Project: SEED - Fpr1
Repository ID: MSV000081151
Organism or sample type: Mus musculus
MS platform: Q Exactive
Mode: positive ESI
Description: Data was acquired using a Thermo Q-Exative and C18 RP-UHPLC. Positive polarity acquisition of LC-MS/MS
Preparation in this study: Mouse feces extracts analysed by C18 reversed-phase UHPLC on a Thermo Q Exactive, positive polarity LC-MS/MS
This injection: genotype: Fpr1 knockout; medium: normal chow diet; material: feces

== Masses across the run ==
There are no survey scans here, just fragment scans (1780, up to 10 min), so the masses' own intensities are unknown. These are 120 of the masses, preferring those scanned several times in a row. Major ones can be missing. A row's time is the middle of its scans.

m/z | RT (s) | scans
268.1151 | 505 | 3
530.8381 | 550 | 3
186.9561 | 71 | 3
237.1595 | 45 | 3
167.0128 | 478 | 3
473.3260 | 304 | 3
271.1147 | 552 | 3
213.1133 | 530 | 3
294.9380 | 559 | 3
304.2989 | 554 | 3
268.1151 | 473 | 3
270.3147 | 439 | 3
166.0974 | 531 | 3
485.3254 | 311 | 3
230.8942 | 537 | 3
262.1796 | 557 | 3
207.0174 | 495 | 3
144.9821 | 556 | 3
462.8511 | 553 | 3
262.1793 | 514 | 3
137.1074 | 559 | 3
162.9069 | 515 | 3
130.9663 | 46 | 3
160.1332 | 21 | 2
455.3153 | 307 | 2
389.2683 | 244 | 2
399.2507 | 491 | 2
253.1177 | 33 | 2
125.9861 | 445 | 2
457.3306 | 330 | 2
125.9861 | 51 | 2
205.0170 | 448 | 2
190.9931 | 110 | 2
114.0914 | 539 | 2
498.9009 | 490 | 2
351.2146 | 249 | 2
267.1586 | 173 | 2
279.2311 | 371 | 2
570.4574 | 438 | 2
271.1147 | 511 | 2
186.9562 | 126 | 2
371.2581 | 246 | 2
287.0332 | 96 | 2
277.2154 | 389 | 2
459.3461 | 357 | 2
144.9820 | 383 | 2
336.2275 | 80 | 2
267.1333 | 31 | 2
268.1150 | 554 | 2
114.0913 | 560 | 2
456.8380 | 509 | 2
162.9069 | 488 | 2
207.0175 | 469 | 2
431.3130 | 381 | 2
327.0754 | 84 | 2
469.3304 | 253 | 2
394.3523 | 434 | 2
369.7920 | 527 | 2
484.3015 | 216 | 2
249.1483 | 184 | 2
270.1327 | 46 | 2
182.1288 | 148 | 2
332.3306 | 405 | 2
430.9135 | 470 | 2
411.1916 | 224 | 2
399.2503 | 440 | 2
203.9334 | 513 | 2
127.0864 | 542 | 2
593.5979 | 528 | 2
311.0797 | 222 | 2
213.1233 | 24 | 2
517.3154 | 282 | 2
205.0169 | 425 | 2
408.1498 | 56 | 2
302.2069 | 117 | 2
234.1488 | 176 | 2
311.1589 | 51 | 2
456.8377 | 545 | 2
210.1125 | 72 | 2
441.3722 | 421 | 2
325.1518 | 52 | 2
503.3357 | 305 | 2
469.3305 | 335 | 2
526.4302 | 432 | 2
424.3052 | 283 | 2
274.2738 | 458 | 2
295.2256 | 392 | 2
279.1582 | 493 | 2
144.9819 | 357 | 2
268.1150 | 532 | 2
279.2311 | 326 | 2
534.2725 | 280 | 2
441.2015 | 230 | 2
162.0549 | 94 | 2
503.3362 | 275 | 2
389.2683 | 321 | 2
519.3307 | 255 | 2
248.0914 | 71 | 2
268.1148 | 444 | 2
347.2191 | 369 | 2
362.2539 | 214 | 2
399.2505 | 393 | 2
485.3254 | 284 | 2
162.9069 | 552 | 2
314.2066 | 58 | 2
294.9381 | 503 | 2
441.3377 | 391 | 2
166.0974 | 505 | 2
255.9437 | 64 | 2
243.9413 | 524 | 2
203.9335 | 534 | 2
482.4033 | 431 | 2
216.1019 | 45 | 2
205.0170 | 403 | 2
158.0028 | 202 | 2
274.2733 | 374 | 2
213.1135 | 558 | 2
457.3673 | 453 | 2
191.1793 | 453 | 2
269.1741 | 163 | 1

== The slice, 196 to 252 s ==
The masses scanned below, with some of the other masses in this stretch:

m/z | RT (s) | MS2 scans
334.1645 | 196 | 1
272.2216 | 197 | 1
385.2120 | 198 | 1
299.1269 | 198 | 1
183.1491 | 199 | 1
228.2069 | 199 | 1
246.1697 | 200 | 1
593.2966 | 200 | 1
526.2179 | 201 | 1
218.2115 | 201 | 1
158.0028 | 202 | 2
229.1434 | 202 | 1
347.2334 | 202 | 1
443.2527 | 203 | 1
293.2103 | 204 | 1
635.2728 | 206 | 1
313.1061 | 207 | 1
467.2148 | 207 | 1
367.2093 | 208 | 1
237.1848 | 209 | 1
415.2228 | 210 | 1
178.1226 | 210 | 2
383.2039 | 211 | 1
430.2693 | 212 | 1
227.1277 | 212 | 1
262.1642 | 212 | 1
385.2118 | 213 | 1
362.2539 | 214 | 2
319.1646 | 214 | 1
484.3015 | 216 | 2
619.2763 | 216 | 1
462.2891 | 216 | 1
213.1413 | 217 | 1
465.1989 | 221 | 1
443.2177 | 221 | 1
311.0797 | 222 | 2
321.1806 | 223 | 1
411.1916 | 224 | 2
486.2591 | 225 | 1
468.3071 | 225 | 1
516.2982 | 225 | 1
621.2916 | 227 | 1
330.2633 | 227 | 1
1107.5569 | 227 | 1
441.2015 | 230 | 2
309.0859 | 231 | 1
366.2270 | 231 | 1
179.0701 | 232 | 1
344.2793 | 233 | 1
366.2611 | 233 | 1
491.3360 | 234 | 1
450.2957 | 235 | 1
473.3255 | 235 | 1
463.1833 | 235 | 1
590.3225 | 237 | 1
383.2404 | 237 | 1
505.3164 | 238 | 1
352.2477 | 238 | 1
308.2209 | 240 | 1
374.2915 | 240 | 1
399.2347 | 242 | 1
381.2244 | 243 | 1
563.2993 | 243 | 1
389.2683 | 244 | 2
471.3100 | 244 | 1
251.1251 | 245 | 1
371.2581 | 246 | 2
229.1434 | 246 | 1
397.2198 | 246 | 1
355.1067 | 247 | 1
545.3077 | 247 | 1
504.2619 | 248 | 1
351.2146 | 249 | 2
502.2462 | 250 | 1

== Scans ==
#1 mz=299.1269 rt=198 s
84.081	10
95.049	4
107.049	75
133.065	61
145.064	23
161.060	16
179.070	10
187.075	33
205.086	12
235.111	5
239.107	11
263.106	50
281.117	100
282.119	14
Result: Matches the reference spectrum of Enterolactone. Formula C18H18O4, ion [M+H]+, structure O=C1OCC(Cc2cccc(O)c2)C1Cc1cccc(O)c1. (Lignans, neolignans and related compounds / Furanoid lignans).
Peak assignments:
- 107.049: C7H7O+
- 133.065: C9H9O+
- 145.064: C10H9O+
- 161.060: C10H9O2+
- 179.070: C10H11O3+
- 187.075: C12H11O2+
- 205.086: C12H13O3+ (C6H6O lost)
- 235.111: C17H15O+ (CH2O2 + H2O lost)
- 239.107: C16H15O2+ (C2H4O2 lost)
- 263.106: C18H15O2+ (2 H2O lost)
- 281.117: C18H17O3+ (H2O lost)

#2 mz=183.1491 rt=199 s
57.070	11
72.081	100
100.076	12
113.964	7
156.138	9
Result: Ion formula C10H19N2O+; adduct and structure open.
Peak assignments:
- 57.070: C4H9+
- 72.081: C4H10N+
- 100.076: C5H10NO+ (C5H9N lost)
- 156.138: C9H18NO+ (HCN lost)

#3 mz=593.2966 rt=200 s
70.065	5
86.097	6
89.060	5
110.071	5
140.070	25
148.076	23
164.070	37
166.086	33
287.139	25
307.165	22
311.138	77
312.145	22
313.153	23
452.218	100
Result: Likely formula C32H40N4O7 ([M+H]+, ion C32H41N4O7+). Likely class: Tetrapyrroles and derivatives.
Peak assignments:
- 70.065: C4H8N+
- 86.097: C5H12N+
- 110.071: C5H8N3+
- 140.070: C7H10NO2+
- 148.076: C9H10NO+
- 164.070: C9H10NO2+
- 166.086: C9H12NO2+
- 287.139: C16H19N2O3+
- 307.165: C16H23N2O4+
- 311.138: C18H19N2O3+
- 312.145: C15H22NO6+
- 313.153: C15H23NO6+•
- 452.218: C25H30N3O5+

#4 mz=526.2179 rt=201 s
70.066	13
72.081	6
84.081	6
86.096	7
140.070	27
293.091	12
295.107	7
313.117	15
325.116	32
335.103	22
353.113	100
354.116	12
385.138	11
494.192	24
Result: Best ion formula, uncertain: C27H32N3O8+.
Peak assignments:
- 70.066: C4H8N+
- 72.081: C4H10N+
- 84.081: C5H10N+
- 86.096: C5H12N+
- 140.070: C7H10NO2+
- 293.091: C17H13N2O3+
- 295.107: C17H15N2O3+
- 313.117: C17H17N2O4+
- 325.116: C15H19NO7+•
- 335.103: C19H15N2O4+
- 353.113: C19H17N2O5+
- 385.138: C20H21N2O6+
- 494.192: C26H28N3O7+ (CH4O lost)

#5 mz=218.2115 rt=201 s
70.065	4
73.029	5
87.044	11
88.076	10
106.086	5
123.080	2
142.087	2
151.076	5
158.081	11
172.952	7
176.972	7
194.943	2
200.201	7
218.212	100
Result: Ion formula C12H28NO2+; adduct and structure open. Likely class: Fatty Acyls.
Peak assignments:
- 73.029: C3H5O2+
- 87.044: C4H7O2+
- 200.201: C12H26NO+ (H2O lost)
- 218.212: C12H28NO2+ precursor

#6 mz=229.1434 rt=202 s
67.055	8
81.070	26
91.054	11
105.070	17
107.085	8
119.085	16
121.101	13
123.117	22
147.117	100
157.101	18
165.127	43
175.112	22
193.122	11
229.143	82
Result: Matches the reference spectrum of FA 12:2;O2: C12H20O4, ion [M+H]+. Only the carbons, unsaturation and extra oxygens of the chain are known. Class: fatty acid.
Peak assignments:
- 67.055: C5H7+
- 81.070: C6H9+
- 91.054: C7H7+
- 105.070: C8H9+
- 107.085: C8H11+
- 119.085: C9H11+
- 121.101: C9H13+
- 123.117: C9H15+
- 147.117: C11H15+
- 157.101: C12H13+
- 165.127: C11H17O+ (CH2O2 + H2O lost)
- 175.112: C12H15O+ (3 H2O lost)
- 193.122: C12H17O2+ (2 H2O lost)
- 229.143: C12H21O4+ precursor

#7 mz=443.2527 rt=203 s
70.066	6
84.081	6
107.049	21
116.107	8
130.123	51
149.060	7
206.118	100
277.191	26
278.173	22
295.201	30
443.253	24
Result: Likely formula C25H34N2O5 ([M+H]+, ion C25H35N2O5+).
Ranked candidates for C25H34N2O5 [M+H]+:
- O=C(CCc1ccc(O)cc1)NCCCN(CCCCO)C(=O)CCc1ccc(O)cc1 (in silico) (0.18)
- something else (0.82)
Peak assignments:
- 70.066: C4H8N+
- 84.081: C5H10N+
- 107.049: C7H7O+
- 116.107: C6H14NO+
- 130.123: C7H16NO+
- 149.060: C9H9O2+
- 206.118: C12H16NO2+
- 277.191: C16H25N2O2+
- 295.201: C16H27N2O3+
- 443.253: C25H35N2O5+ precursor

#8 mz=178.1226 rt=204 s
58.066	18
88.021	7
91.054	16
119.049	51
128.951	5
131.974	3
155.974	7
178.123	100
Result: Ion formula C11H16NO+; adduct and structure open.
Ranked candidates for C11H16NO [M]+:
- (3-formylphenyl)methyl-trimethylazanium, C[N+](C)(C)Cc1cccc(C=O)c1 (0.34)
- (2-formylphenyl)methyl-trimethylazanium, C[N+](C)(C)Cc1ccccc1C=O (0.27)
- trimethyl(phenacyl)azanium, C[N+](C)(C)CC(=O)c1ccccc1 (0.16)
- (4-formylphenyl)methyl-trimethylazanium, C[N+](C)(C)Cc1ccc(C=O)cc1 (0.04)
- something else (0.19)
Peak assignments:
- 58.066: C3H8N+
- 91.054: C7H7+ (C4H9NO lost)
- 119.049: C8H7O+ (C3H9N lost)
- 178.123: C11H16NO+ precursor

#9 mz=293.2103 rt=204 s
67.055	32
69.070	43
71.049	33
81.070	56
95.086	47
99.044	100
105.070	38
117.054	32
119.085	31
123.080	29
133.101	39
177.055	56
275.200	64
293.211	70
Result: Level 4: C18H29O3+.
Peak assignments:
- 67.055: C5H7+
- 69.070: C5H9+
- 71.049: C4H7O+
- 81.070: C6H9+
- 95.086: C7H11+
- 99.044: C5H7O2+
- 105.070: C8H9+
- 117.054: C5H9O3+
- 119.085: C9H11+
- 123.080: C8H11O+
- 133.101: C10H13+
- 275.200: C18H27O2+ (H2O lost)
- 293.211: C18H29O3+ precursor

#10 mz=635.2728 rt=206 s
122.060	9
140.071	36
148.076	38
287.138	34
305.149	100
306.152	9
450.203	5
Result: By mass alone: 140.071 C7H10NO2+, 122.060 C7H8NO+.

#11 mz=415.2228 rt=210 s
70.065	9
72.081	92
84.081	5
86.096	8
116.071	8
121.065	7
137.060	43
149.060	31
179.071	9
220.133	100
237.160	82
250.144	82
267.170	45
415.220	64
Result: Tentative formulas, best first: C23H31N2O5+, score 0.62. The first would be C23H30N2O5 as [M+H]+. Under C23H31N2O5+: fragment formulas: 267.170 C14H23N2O3+, 250.144 C14H20NO3+, 237.160 C13H21N2O2+, 220.133 C13H18NO2+, 179.071 C10H11O3+, 149.060 C9H9O2+, 137.060 C8H9O2+, 121.065 C8H9O+, 116.071 C5H10NO2+, 86.096 C5H12N+, 84.081 C5H10N+, 72.081 C4H10N+, 70.065 C4H8N+.

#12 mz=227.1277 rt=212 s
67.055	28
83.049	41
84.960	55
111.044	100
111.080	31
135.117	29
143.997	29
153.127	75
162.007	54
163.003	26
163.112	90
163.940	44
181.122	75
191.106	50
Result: Ion formula C12H19O4+; adduct and structure open. May be an in-source fragment.
Peak assignments:
- 67.055: C5H7+
- 83.049: C5H7O+
- 111.044: C6H7O2+
- 111.080: C7H11O+
- 135.117: C10H15+ (C2H4O4 lost)
- 153.127: C10H17O+ (C2H2O3 lost)
- 163.112: C11H15O+ (CH2O2 + H2O lost)
- 181.122: C11H17O2+ (CH2O2 lost)
- 191.106: C12H15O2+ (2 H2O lost)

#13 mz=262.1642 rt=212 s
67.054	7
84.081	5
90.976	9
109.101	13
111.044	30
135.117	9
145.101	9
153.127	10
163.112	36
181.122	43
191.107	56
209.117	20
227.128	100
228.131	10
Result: Likely formula C12H20O5 ([M+NH4]+, ion C12H24NO5+).
Peak assignments:
- 67.054: C5H7+
- 109.101: C8H13+
- 111.044: C6H7O2+
- 135.117: C10H15+
- 145.101: C11H13+
- 153.127: C10H17O+
- 163.112: C11H15O+
- 181.122: C11H17O2+
- 191.107: C12H15O2+
- 209.117: C12H17O3+ (2 H2O + NH3 lost)
- 227.128: C12H19O4+ (H2O + NH3 lost)

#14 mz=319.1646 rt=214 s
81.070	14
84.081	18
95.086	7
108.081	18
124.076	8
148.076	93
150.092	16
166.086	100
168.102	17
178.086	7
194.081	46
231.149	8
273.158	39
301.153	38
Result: Likely formula C17H22N2O4 ([M+H]+, ion C17H23N2O4+).
Peak assignments:
- 81.070: C6H9+
- 84.081: C5H10N+
- 95.086: C7H11+
- 108.081: C7H10N+
- 124.076: C7H10NO+
- 148.076: C9H10NO+
- 150.092: C9H12NO+
- 166.086: C9H12NO2+
- 168.102: C9H14NO2+
- 178.086: C10H12NO2+
- 194.081: C10H12NO3+
- 231.149: C14H19N2O+ (C3H4O3 lost)

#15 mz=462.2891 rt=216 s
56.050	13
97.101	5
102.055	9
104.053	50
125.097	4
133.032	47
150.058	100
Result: Best ion formula, uncertain: C23H44NO6S+.
Peak assignments:
- 56.050: C3H6N+
- 97.101: C7H13+
- 102.055: C4H8NO2+
- 104.053: C4H10NS+
- 125.097: C8H13O+
- 133.032: C5H9O2S+
- 150.058: C5H12NO2S+

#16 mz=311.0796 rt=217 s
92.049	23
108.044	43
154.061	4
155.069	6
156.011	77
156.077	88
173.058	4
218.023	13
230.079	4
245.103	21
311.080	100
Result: Putatively Sulfadimethoxine (C12H14N4O4S, [M+H]+): COc1cc(NS(=O)(=O)c2ccc(N)cc2)nc(OC)n1 Could also be Sulfadoxine (COc1ncnc(NS(=O)(=O)c2ccc(N)cc2)c1OC). Belongs to Benzene and substituted derivatives.
Peak assignments:
- 92.049: C6H6N+
- 108.044: C6H6NO+
- 154.061: C6H8N3O2+
- 156.011: C6H6NO2S+
- 156.077: C6H10N3O2+
- 218.023: C6H8N3O4S+ (C6H7N lost)
- 245.103: C12H13N4O2+ (H2O2S lost)
- 311.080: C12H15N4O4S+ precursor

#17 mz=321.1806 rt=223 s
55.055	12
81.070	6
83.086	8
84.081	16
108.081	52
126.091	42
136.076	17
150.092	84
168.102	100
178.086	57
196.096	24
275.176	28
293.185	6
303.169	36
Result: Likely formula C17H24N2O4 ([M+H]+, ion C17H25N2O4+).
Peak assignments:
- 55.055: C4H7+
- 81.070: C6H9+
- 83.086: C6H11+
- 84.081: C5H10N+
- 108.081: C7H10N+
- 126.091: C7H12NO+
- 136.076: C8H10NO+
- 150.092: C9H12NO+
- 168.102: C9H14NO2+
- 178.086: C10H12NO2+
- 196.096: C10H14NO3+
- 275.176: C16H23N2O2+ (CH2O2 lost)
- 293.185: C16H25N2O3+ (CO lost)
- 303.169: C17H23N2O3+ (H2O lost)

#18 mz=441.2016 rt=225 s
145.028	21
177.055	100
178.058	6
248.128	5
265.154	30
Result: Neutral formula C24H28N2O6 ([M+H]+); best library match Diferuloyl putrescine, SMILES c1(O)ccc(C=CC(=O)NCCCCNC(=O)C=Cc2ccc(O)c(OC)c2)cc1OC. Regioisomers cannot be ruled out by MS2. Class: Benzenoids > Phenols.
Peak assignments:
- 145.028: C9H5O2+
- 177.055: C10H9O3+ feruloyl acylium
- 248.128: C14H18NO3+
- 265.154: C14H21N2O3+

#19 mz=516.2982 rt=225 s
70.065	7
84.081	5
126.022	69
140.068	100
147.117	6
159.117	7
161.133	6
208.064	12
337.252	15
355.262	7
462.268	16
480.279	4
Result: Ion formula C26H46NO7S+; adduct and structure open. Likely class: Steroids and steroid derivatives.
Peak assignments:
- 70.065: C4H8N+
- 84.081: C5H10N+
- 126.022: C2H8NO3S+
- 147.117: C11H15+
- 159.117: C12H15+
- 161.133: C12H17+
- 208.064: C7H14NO4S+
- 337.252: C24H33O+
- 355.262: C24H35O2+
- 462.268: C26H40NO4S+ (3 H2O lost)
- 480.279: C26H42NO5S+ (2 H2O lost)

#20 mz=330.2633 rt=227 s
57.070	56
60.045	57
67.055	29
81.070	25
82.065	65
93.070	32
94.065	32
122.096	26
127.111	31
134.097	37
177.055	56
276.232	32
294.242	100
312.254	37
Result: Likely formula C18H35NO4 ([M+H]+, ion C18H36NO4+).
Peak assignments:
- 57.070: C4H9+
- 60.045: C2H6NO+
- 67.055: C5H7+
- 81.070: C6H9+
- 82.065: C5H8N+
- 93.070: C7H9+
- 94.065: C6H8N+
- 122.096: C8H12N+
- 127.111: C8H15O+
- 134.097: C9H12N+
- 276.232: C18H30NO+ (3 H2O lost)
- 294.242: C18H32NO2+ (2 H2O lost)
- 312.254: C18H34NO3+ (H2O lost)

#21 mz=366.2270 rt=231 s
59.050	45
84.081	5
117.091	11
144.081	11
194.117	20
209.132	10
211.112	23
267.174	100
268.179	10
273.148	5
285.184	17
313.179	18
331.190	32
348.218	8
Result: Ion formula C20H32NO5+; adduct and structure open. Likely class: Prenol lipids.
Peak assignments:
- 59.050: C3H7O+
- 117.091: C6H13O2+
- 194.117: C11H16NO2+
- 267.174: C19H23O+
- 273.148: C17H21O3+
- 285.184: C19H25O2+
- 313.179: C20H25O3+ (2 H2O + NH3 lost)
- 331.190: C20H27O4+ (H2O + NH3 lost)
- 348.218: C20H30NO4+ (H2O lost)

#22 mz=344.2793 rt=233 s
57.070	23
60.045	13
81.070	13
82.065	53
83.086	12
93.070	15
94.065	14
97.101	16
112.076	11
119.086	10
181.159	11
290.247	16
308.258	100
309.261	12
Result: Ion formula C19H38NO4+; adduct and structure open.
Peak assignments:
- 57.070: C4H9+
- 60.045: C2H6NO+
- 81.070: C6H9+
- 82.065: C5H8N+
- 83.086: C6H11+
- 93.070: C7H9+
- 94.065: C6H8N+
- 97.101: C7H13+
- 112.076: C6H10NO+
- 119.086: C9H11+
- 181.159: C12H21O+
- 290.247: C19H32NO+ (3 H2O lost)
- 308.258: C19H34NO2+ (2 H2O lost)

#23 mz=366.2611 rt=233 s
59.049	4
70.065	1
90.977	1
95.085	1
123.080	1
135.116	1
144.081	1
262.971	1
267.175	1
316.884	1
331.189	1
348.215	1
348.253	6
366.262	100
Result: Ion formula C19H37NNaO4+; adduct and structure open. This ion alone may not settle the call.

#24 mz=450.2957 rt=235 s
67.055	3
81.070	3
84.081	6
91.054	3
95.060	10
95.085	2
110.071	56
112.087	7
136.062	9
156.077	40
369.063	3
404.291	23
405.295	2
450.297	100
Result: Likely formula C24H39N3O5 ([M+H]+, ion C24H40N3O5+). Likely class: Carboxylic acids and derivatives.
Peak assignments:
- 67.055: C5H7+
- 81.070: C6H9+
- 84.081: C5H10N+
- 91.054: C7H7+
- 95.060: C5H7N2+
- 95.085: C7H11+
- 110.071: C5H8N3+
- 112.087: C5H10N3+
- 156.077: C6H10N3O2+
- 404.291: C23H38N3O3+ (CH2O2 lost)
- 450.297: C24H40N3O5+ precursor

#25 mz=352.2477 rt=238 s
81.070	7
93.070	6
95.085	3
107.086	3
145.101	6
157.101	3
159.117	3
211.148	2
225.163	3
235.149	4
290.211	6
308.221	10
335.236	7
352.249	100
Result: Best ion formula, uncertain: C20H34NO4+.
Peak assignments:
- 81.070: C6H9+
- 93.070: C7H9+
- 95.085: C7H11+
- 107.086: C8H11+
- 145.101: C11H13+
- 157.101: C12H13+
- 159.117: C12H15+
- 225.163: C17H21+
- 235.149: C18H19+
- 290.211: C18H28NO2+ (C2H6O2 lost)
- 308.221: C18H30NO3+ (C2H4O lost)
- 352.249: C20H34NO4+ precursor

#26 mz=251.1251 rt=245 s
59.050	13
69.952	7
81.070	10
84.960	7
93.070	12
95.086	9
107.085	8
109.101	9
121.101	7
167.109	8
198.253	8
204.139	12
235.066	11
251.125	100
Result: Best ion formula, uncertain: C12H20NaO4+.
Peak assignments:
- 59.050: C3H7O+
- 81.070: C6H9+
- 93.070: C7H9+
- 95.086: C7H11+
- 107.085: C8H11+
- 109.101: C8H13+
- 121.101: C9H13+
- 251.125: C12H20NaO4+ precursor

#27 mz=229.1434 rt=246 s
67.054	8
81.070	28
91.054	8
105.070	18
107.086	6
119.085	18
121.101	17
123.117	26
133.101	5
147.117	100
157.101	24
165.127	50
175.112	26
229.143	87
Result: C12H20O4, [M+H]+: FA 12:2;O2 or an isomer (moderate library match). Compound class: fatty acid.
Peak assignments:
- 67.054: C5H7+
- 81.070: C6H9+
- 91.054: C7H7+
- 105.070: C8H9+
- 107.086: C8H11+
- 119.085: C9H11+
- 121.101: C9H13+
- 123.117: C9H15+
- 133.101: C10H13+
- 147.117: C11H15+
- 157.101: C12H13+
- 165.127: C11H17O+ (CH2O2 + H2O lost)
- 175.112: C12H15O+ (3 H2O lost)
- 229.143: C12H21O4+ precursor

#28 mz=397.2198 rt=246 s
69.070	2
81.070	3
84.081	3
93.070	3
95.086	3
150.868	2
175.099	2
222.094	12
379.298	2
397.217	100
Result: By mass alone: 95.086 C7H11+, 93.070 C7H9+, 84.081 C5H10N+, 81.070 C6H9+, 69.070 C5H9+. Possible markers: 84.081 (lysine or pipecolate immonium).

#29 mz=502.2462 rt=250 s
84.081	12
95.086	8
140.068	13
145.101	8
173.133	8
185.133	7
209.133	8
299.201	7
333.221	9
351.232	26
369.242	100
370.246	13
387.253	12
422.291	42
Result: Ion formula C24H40NO8S+; adduct and structure open.

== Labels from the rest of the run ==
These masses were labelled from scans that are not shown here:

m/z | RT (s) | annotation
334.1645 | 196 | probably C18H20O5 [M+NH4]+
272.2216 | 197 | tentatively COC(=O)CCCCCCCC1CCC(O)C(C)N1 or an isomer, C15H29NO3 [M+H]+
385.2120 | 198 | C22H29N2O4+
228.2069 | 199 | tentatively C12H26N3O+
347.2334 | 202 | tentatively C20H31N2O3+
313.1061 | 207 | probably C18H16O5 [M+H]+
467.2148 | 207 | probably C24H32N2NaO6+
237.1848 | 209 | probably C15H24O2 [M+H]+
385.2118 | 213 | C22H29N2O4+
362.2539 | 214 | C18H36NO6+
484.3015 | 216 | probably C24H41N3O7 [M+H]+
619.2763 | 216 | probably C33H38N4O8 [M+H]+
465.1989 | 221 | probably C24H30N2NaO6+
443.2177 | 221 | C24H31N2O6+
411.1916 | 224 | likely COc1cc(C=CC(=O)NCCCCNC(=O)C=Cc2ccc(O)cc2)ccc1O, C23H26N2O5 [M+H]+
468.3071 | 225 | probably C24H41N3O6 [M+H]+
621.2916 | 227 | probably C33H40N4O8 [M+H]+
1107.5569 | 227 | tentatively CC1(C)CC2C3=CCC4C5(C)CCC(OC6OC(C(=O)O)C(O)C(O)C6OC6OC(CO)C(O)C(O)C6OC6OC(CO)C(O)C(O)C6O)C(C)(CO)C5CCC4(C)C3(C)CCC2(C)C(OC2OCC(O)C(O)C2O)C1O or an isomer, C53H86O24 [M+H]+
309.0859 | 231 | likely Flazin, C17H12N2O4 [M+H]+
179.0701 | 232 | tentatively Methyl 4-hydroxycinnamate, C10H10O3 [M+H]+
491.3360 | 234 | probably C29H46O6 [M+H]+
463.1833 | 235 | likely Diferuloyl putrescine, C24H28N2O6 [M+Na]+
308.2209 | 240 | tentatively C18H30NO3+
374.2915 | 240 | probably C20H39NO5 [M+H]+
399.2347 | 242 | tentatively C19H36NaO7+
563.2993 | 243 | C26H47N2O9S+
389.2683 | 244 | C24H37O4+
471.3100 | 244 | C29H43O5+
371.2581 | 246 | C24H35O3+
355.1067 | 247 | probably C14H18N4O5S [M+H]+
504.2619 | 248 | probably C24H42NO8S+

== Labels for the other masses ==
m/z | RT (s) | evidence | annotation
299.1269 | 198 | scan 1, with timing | putatively Enterolactone, C18H18O4 [M+H]+, though it may just be [M+H-H2O]+ of the molecule that gives 334.1645 (C18H20O5)
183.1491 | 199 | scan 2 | C10H19N2O+
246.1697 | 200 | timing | probably [M+NH4]+ of the molecule that gives 229.1434 (putatively FA 12:2;O2)
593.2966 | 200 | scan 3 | probably C32H40N4O7 [M+H]+
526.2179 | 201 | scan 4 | tentatively C27H32N3O8+
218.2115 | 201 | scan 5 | C12H28NO2+
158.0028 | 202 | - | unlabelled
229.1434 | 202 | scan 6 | putatively FA 12:2;O2, C12H20O4 [M+H]+
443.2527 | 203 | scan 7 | probably C25H34N2O5 [M+H]+
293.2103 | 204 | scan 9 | C18H29O3+
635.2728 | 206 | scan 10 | unlabelled
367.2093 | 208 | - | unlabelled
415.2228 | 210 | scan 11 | unlabelled
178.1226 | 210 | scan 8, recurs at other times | C11H16NO+ (perhaps background, or a peak's tail)
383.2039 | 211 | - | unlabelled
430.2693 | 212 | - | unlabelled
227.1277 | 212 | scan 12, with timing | probably [M+H-H2O]+ of the molecule that gives 262.1642 (C12H20O5)
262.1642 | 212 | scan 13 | probably C12H20O5 [M+NH4]+
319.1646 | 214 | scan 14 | probably C17H22N2O4 [M+H]+
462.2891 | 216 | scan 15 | tentatively C23H44NO6S+
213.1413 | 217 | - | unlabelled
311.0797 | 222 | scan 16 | putatively Sulfadimethoxine or an isomer, C12H14N4O4S [M+H]+, often an added standard
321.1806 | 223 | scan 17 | probably C17H24N2O4 [M+H]+
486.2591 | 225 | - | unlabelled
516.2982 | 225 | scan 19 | C26H46NO7S+
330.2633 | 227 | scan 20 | probably C18H35NO4 [M+H]+
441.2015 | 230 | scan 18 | putatively Diferuloyl putrescine, C24H28N2O6 [M+H]+
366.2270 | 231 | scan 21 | C20H32NO5+
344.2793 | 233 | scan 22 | C19H38NO4+
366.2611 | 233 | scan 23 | probably C19H37NNaO4+
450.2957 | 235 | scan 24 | probably C24H39N3O5 [M+H]+
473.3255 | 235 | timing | probably [M+H-H2O]+ of the molecule that gives 491.3360 (C29H46O6)
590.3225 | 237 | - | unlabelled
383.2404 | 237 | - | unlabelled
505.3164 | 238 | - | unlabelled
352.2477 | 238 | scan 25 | tentatively C20H34NO4+
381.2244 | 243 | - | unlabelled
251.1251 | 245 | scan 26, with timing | probably [M+Na]+ of the molecule that gives 229.1434 (tentatively FA 12:2;O2 or an isomer)
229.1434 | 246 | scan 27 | tentatively FA 12:2;O2 or an isomer, C12H20O4 [M+H]+
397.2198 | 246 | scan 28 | unlabelled
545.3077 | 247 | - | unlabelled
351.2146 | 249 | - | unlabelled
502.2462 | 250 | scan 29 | probably C24H40NO8S+

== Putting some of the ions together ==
- At 202 s, 2 masses probably come from one molecule, putatively FA 12:2;O2 (C12H20O4): 229.1434 [M+H]+ and 246.1697 [M+NH4]+.
- At 212 s, 2 masses probably come from one molecule, C12H20O5: 262.1642 [M+NH4]+ and 227.1277 [M+H-H2O]+.
- At 234 s, 2 masses probably come from one molecule, C29H46O6: 491.3360 [M+H]+ and 473.3255 [M+H-H2O]+.
- At 246 s, 2 masses probably come from one molecule, tentatively FA 12:2;O2 or an isomer (C12H20O4): 229.1434 [M+H]+ and 251.1251 [M+Na]+.